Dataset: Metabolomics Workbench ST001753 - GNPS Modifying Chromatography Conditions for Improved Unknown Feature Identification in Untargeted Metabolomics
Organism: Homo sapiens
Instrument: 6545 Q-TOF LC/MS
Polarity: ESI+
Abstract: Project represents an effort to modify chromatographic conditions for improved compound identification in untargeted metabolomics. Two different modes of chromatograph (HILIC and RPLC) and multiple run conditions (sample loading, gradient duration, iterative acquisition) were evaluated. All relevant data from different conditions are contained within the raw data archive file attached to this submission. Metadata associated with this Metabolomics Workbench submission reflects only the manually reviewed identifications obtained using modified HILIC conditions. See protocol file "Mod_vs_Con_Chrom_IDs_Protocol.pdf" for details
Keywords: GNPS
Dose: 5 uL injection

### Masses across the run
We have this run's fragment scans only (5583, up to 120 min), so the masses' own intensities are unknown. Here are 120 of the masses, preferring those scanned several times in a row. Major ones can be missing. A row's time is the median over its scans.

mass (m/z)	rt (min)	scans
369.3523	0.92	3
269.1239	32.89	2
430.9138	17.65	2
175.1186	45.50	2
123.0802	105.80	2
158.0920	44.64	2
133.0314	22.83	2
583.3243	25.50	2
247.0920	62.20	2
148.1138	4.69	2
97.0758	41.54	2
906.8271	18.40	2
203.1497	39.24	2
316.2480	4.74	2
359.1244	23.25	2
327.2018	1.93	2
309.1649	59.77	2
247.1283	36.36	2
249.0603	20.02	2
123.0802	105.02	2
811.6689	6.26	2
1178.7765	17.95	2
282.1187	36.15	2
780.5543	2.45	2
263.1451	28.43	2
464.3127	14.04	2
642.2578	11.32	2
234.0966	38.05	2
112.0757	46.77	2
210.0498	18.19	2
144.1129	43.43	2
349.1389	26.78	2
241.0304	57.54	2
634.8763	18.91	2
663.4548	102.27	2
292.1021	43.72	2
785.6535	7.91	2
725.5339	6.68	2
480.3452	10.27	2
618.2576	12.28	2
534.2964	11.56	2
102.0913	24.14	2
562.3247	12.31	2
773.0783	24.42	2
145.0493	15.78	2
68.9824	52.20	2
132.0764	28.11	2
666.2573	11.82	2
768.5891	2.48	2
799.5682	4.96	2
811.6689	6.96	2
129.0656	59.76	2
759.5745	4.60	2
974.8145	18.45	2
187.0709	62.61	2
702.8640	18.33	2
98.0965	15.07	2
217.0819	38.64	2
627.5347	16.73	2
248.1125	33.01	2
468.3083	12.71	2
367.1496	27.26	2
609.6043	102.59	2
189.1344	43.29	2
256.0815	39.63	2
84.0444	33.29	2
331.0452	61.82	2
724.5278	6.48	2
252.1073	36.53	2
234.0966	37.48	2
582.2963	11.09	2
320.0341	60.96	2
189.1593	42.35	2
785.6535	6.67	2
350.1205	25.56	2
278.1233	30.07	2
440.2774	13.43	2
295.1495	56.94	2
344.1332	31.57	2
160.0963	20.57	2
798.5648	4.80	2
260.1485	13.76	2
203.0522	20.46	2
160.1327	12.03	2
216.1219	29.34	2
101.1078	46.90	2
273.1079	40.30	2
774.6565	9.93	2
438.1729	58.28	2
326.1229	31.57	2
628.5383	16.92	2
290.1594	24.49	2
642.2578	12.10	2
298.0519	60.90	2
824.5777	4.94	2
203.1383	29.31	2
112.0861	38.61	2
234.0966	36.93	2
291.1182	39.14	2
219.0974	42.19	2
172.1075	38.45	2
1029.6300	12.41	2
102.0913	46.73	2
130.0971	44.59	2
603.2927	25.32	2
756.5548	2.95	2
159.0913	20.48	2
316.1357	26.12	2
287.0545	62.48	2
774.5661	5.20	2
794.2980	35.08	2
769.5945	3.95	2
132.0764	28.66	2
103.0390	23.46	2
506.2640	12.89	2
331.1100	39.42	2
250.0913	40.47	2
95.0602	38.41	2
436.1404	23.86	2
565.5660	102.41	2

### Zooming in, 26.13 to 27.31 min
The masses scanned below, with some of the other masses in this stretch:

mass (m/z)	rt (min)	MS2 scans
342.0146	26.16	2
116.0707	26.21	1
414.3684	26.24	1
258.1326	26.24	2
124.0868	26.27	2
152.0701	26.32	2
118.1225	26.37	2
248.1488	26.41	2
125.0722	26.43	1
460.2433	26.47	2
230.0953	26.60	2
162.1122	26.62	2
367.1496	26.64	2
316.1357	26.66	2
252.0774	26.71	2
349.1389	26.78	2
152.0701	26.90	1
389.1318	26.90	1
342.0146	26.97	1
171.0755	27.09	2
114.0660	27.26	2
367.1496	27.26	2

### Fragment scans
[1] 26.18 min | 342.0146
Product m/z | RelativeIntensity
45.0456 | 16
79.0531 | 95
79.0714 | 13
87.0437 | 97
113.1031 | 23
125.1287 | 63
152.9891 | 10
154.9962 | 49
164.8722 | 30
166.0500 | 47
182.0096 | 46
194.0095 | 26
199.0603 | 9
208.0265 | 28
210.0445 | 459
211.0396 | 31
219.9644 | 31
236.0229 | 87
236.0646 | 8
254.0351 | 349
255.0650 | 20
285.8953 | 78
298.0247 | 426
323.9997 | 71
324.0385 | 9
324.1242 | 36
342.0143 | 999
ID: Neutral losses: CO2 to 298.0247. Fragments with one fitting formula: 87.0437 C4H7O2+.

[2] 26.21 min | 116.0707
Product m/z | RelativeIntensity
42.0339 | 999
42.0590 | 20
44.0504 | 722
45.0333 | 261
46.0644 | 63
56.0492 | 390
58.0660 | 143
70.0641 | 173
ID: Ion formula C5H10NO2+; adduct and structure open. (p = 1.00).
Peak assignments:
- m/z 42.0339 C2H4N+
- m/z 44.0504 C2H6N+
- m/z 45.0333 C2H5O+
- m/z 46.0644 C2H8N+
- m/z 56.0492 C3H6N+
- m/z 58.0660 C3H8N+
- m/z 70.0641 C4H8N+

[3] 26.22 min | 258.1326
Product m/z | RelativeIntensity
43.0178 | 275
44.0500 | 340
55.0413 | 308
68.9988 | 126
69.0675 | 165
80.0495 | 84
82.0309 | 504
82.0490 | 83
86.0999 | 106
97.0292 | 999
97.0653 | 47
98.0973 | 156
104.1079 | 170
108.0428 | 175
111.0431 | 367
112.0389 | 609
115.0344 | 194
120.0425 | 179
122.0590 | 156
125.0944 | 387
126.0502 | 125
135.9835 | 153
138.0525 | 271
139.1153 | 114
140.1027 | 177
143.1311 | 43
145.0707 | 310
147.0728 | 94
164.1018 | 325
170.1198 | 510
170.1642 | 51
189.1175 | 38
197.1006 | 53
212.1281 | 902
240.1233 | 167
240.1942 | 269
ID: Tentative composition C12H20NO5+. This scan alone may not settle the call. (p = 0.81).
Peak assignments:
- m/z 43.0178 C2H3O+
- m/z 44.0500 C2H6N+
- m/z 80.0495 C5H6N+
- m/z 97.0292 C5H5O2+
- m/z 97.0653 C6H9O+
- m/z 98.0973 C6H12N+
- m/z 111.0431 C6H7O2+
- m/z 112.0389 C5H6NO2+
- m/z 122.0590 C7H8NO+
- m/z 212.1281 C11H18NO3+
- m/z 240.1233 C12H18NO4+

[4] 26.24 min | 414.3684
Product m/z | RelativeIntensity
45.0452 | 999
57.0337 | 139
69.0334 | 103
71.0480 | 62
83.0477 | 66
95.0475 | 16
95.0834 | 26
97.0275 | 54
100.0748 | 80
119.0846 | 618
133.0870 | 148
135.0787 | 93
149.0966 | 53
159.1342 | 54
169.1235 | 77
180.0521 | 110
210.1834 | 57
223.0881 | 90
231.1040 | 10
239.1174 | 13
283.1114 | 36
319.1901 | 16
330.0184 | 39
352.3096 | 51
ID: Fragments with one fitting formula: 149.0966 C10H13O+, 119.0846 C9H11+, 57.0337 C3H5O+. Formula candidates: C23H48N3O3+ 0.33.

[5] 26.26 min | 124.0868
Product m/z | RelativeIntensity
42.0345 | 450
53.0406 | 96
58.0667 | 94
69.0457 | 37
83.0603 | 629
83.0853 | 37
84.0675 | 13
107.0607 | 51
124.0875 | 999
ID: Ion formula C6H10N3+; adduct and structure open. (p = 1.00).
Peak assignments:
- m/z 42.0345 C2H4N+
- m/z 83.0603 C4H7N2+
- m/z 107.0607 C6H7N2+
- m/z 124.0875 C6H10N3+ (precursor)

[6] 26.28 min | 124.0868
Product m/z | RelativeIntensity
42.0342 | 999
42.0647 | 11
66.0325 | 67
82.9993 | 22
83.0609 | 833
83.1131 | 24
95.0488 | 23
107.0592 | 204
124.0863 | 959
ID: Ion formula C6H10N3+; adduct and structure open. (p = 1.00).
Peak assignments:
- m/z 42.0342 C2H4N+
- m/z 83.0609 C4H7N2+
- m/z 124.0863 C6H10N3+ (precursor)

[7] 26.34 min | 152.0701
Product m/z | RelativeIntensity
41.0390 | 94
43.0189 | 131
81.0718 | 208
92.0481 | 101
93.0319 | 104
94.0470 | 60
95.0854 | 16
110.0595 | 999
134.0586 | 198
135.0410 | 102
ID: C8H10NO2+; most likely C8H9NO2 as [M+H]+. No structure assigned. (p = 1.00).
Peak assignments:
- m/z 41.0390 C3H5+
- m/z 110.0595 C6H8NO+

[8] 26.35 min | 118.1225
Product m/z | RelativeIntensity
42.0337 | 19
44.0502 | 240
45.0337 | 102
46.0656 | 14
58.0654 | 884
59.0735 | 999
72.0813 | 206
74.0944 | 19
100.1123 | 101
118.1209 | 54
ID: Ion formula C6H16NO+; adduct and structure open. (p = 1.00). Class: Organonitrogen compounds.
Peak assignments:
- m/z 44.0502 C2H6N+
- m/z 45.0337 C2H5O+
- m/z 58.0654 C3H8N+
- m/z 72.0813 C4H10N+
- m/z 100.1123 C6H14N+

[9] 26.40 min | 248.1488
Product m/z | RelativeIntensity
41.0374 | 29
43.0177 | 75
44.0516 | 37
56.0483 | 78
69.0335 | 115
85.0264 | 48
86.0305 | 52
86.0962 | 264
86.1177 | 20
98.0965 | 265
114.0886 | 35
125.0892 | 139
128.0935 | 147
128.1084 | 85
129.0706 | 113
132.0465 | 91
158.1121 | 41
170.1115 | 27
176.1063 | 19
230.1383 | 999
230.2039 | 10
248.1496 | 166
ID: C11H22NO5+; most likely C11H21NO5 as [M+H]+. No structure assigned. (p = 0.84).
Structure candidates for C11H21NO5 [M+H]+, most likely first:
- OCC1OC(O)(CN2CCCCC2)C(O)C1O 34%
- 2-(hydroxymethyl)-6-piperidin-1-yloxane-3,4,5-triol, OCC1OC(N2CCCCC2)C(O)C(O)C1O 4%
- other 62%
Peak assignments:
- m/z 43.0177 C2H3O+
- m/z 69.0335 C4H5O+
- m/z 86.0962 C5H12N+
- m/z 98.0965 C6H12N+
- m/z 129.0706 C10H9+
- m/z 230.1383 C11H20NO4+
- m/z 248.1496 C11H22NO5+ (precursor)

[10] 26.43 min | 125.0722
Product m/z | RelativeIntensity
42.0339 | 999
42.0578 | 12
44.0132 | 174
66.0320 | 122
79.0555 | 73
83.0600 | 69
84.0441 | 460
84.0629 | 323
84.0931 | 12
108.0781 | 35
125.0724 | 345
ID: Ion formula C6H9N2O+; adduct and structure open. (p = 0.91).
Peak assignments:
- m/z 42.0339 C2H4N+
- m/z 44.0132 CH2NO+
- m/z 83.0600 C4H7N2+
- m/z 84.0441 C4H6NO+

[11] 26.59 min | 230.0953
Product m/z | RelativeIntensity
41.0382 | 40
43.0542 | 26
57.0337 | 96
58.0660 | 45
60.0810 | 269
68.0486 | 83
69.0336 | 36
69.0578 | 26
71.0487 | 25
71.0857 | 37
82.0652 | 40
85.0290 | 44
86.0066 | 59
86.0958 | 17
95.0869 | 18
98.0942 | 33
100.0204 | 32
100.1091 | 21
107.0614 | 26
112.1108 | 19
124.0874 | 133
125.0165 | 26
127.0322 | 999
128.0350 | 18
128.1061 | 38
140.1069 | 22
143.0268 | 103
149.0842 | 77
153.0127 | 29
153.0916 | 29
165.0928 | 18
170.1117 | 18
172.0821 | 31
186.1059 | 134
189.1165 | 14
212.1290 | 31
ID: C9H16N3O2S, [M]+: Ergothioneine or an isomer (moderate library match). C[N+](C)(C)C(Cc1c[nH]c(=S)[nH]1)C(=O)O. (Organic acids and derivatives / Carboxylic acids and derivatives).
Peak assignments:
- m/z 60.0810 C3H10N+
- m/z 68.0486 C4H6N+
- m/z 86.0066 C3H4NS+
- m/z 127.0322 C5H7N2S+
- m/z 143.0268 C5H7N2OS+
- m/z 186.1059 C8H16N3S+

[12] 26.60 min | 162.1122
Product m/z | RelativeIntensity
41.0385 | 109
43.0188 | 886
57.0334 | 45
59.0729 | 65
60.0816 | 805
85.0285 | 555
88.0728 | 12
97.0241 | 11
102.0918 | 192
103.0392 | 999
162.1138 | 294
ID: Ion formula C7H16NO3+; adduct and structure open. (p = 1.00). Class: Organonitrogen compounds.
Peak assignments:
- m/z 41.0385 C3H5+
- m/z 57.0334 C3H5O+
- m/z 60.0816 C3H10N+
- m/z 85.0285 C4H5O2+
- m/z 102.0918 C5H12NO+
- m/z 103.0392 C4H7O3+
- m/z 162.1138 C7H16NO3+ (precursor)

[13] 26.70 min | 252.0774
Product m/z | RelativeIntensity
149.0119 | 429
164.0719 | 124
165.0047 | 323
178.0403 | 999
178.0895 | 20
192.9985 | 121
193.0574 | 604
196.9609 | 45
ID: Ion formula C9H15N3NaO2S+; adduct and structure open. Another ion of the same compound would help confirm this. Some main peaks are unassigned, so the spectrum may be mixed.

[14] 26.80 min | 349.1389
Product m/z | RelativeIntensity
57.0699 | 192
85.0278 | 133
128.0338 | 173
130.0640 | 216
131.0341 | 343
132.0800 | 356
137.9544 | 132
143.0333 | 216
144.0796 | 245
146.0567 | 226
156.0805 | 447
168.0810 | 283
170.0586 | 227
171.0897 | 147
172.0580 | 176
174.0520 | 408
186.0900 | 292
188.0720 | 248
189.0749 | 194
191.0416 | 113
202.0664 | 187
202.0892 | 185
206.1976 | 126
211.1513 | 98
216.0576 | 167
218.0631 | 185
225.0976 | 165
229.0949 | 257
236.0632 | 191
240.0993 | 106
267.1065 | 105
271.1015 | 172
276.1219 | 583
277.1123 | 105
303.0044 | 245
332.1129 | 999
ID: Ion formula C17H21N2O6+; adduct and structure open. (p = 0.94).
Peak assignments:
- m/z 57.0699 C4H9+
- m/z 85.0278 C4H5O2+
- m/z 128.0338 C5H6NO3+
- m/z 130.0640 C9H8N+
- m/z 131.0341 C5H7O4+
- m/z 132.0800 C9H10N+
- m/z 143.0333 C6H7O4+
- m/z 156.0805 C11H10N+
- m/z 168.0810 C12H10N+
- m/z 186.0900 C12H12NO+
- m/z 189.0749 C8H13O5+
- m/z 229.0949 C10H15NO5+•
- m/z 240.0993 C12H16O5+•
- m/z 276.1219 C15H18NO4+
- m/z 332.1129 C17H18NO6+

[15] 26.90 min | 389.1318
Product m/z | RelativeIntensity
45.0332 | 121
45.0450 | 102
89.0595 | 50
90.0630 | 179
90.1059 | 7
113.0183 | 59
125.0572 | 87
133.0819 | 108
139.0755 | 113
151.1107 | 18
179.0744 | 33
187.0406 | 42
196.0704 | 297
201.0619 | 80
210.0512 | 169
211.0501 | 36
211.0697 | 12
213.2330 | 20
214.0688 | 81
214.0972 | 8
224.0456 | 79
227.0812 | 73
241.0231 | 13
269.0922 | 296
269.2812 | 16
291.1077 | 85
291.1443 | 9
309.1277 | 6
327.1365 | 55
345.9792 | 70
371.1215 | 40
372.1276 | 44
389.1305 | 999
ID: [M+Na]+ of C17H22N2O7; a weak lead is 1-beta-D-Glucopyranosyl-L-tryptophan, NC(Cc1cn(C2OC(CO)C(O)C(O)C2O)c2ccccc12)C(=O)O or something close to it. Another ion of the same compound would help confirm this. (p = 0.58).
Peak assignments:
- m/z 45.0332 C2H5O+
- m/z 89.0595 C4H9O2+
- m/z 125.0572 C5H10NaO2+
- m/z 139.0755 C8H11O2+
- m/z 151.1107 C10H15O+
- m/z 201.0619 C8H11NO5+•
- m/z 210.0512 C11H9NNaO2+
- m/z 211.0501 C12H7N2O2+
- m/z 211.0697 C7H12N2NaO4+
- m/z 214.0688 C7H13NNaO5+
- m/z 227.0812 C13H11N2O2+
- m/z 241.0231 C10H6N2NaO4+
- m/z 269.0922 C15H13N2O3+
- m/z 291.1077 C13H18NNaO5+•
- m/z 371.1215 C17H20N2NaO6+
- m/z 372.1276 C17H21N2NaO6+•
- m/z 389.1305 C17H22N2NaO7+ (precursor)

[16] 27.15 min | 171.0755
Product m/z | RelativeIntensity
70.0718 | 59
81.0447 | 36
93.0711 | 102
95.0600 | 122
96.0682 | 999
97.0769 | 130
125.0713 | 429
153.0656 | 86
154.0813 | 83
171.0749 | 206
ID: [M+H]+ of C7H10N2O3; best candidate, uncertain: 1-methyl-5-imidazolelactic acid, Cn1cncc1CC(O)C(=O)O. (p = 0.62). Class: Azoles.
Structure candidates for C7H10N2O3 [M+H]+, most likely first:
- 1-methyl-5-imidazolelactic acid, Cn1cncc1CC(O)C(=O)O 62%
- 2-hydroxy-3-(1-methylimidazol-4-yl)propanoic acid, Cn1cnc(CC(O)C(=O)O)c1 7%
- other 31%
Peak assignments:
- m/z 95.0600 C5H7N2+
- m/z 125.0713 C6H9N2O+
- m/z 153.0656 C7H9N2O2+
- m/z 171.0749 C7H11N2O3+ (precursor)

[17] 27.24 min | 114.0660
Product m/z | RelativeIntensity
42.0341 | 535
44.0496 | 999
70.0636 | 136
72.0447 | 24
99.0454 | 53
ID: [M+H]+ of C4H7N3O: Creatinine, CN1CC(=O)NC1=N. (p = 0.95).
Structure candidates for C4H7N3O [M+H]+, most likely first:
- Creatinine, CN1CC(=O)NC1=N 95%
- other 5%
Peak assignments:
- m/z 42.0341 C2H4N+
- m/z 44.0496 C2H6N+

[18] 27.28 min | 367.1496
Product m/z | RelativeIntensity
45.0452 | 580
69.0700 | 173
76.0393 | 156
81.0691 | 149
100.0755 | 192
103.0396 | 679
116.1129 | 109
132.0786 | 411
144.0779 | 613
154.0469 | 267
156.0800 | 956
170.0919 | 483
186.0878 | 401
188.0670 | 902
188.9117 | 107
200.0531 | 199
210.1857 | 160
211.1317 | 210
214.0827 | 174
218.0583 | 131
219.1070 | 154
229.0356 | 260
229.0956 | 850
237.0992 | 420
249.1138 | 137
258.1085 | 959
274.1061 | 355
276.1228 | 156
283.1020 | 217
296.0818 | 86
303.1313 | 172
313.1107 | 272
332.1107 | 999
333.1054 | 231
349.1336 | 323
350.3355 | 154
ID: [M+H]+ of C17H22N2O7; a weak lead is 1-beta-D-Glucopyranosyl-L-tryptophan, NC(Cc1cn(C2OC(CO)C(O)C(O)C2O)c2ccccc12)C(=O)O or something close to it. This scan alone may not settle the call. (p = 0.65).
Structure candidates for C17H22N2O7 [M+H]+, most likely first:
- 1-beta-D-Glucopyranosyl-L-tryptophan, NC(Cc1cn(C2OC(CO)C(O)C(O)C2O)c2ccccc12)C(=O)O 29%
- Tryptophan 2-C-mannoside, NC(Cc1c(C2OC(CO)C(O)C(O)C2O)[nH]c2ccccc12)C(=O)O 4%
- NC(Cc1c[nH]c2ccccc12)C(=O)OC1C(O)OC(CO)C(O)C1O 3%
- O=C(O)C1Cc2c([nH]c3ccccc23)C(C(O)C(O)C(O)C(O)CO)N1 3%
- other 61%
Peak assignments:
- m/z 69.0700 C5H9+
- m/z 76.0393 C2H6NO2+
- m/z 81.0691 C6H9+
- m/z 100.0755 C5H10NO+
- m/z 103.0396 C4H7O3+
- m/z 156.0800 C11H10N+
- m/z 211.1317 C12H19O3+
- m/z 214.0827 C10H14O5+•
- m/z 218.0583 C12H10O4+•
- m/z 229.0956 C13H13N2O2+
- m/z 237.0992 C12H15NO4+•
- m/z 258.1085 C12H18O6+•
- m/z 274.1061 C15H16NO4+
- m/z 276.1228 C15H18NO4+
- m/z 303.1313 C13H21NO7+•
- m/z 332.1107 C17H18NO6+

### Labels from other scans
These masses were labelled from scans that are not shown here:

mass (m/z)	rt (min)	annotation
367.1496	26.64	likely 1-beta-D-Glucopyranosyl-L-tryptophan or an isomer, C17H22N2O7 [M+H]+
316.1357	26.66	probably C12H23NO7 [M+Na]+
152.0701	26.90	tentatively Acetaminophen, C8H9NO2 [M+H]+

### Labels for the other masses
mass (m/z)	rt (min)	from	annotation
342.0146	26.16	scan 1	unknown
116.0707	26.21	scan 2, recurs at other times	C5H10NO2+ (perhaps background, or a peak's tail)
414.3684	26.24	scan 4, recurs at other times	unknown (perhaps background, or a peak's tail)
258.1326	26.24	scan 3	tentatively C12H20NO5+
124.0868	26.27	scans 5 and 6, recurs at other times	C6H10N3+ (perhaps background, or a peak's tail)
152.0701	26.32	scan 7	probably C8H9NO2 [M+H]+
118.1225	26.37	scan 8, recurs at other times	C6H16NO+ (perhaps background, or a peak's tail)
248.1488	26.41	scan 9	probably C11H21NO5 [M+H]+
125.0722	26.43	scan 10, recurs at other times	C6H9N2O+ (perhaps background, or a peak's tail)
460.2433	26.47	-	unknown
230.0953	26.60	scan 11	tentatively Ergothioneine or an isomer, C9H16N3O2S [M]+
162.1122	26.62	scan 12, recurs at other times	C7H16NO3+ (perhaps background, or a peak's tail)
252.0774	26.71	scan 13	probably C9H15N3NaO2S+ (the spectrum may be mixed)
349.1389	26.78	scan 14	C17H21N2O6+
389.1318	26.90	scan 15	tentatively 1-beta-D-Glucopyranosyl-L-tryptophan or an isomer, C17H22N2O7 [M+Na]+
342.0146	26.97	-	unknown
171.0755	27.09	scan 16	tentatively 1-methyl-5-imidazolelactic acid, C7H10N2O3 [M+H]+
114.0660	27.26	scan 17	Creatinine, C4H7N3O [M+H]+
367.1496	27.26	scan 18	tentatively 1-beta-D-Glucopyranosyl-L-tryptophan or an isomer, C17H22N2O7 [M+H]+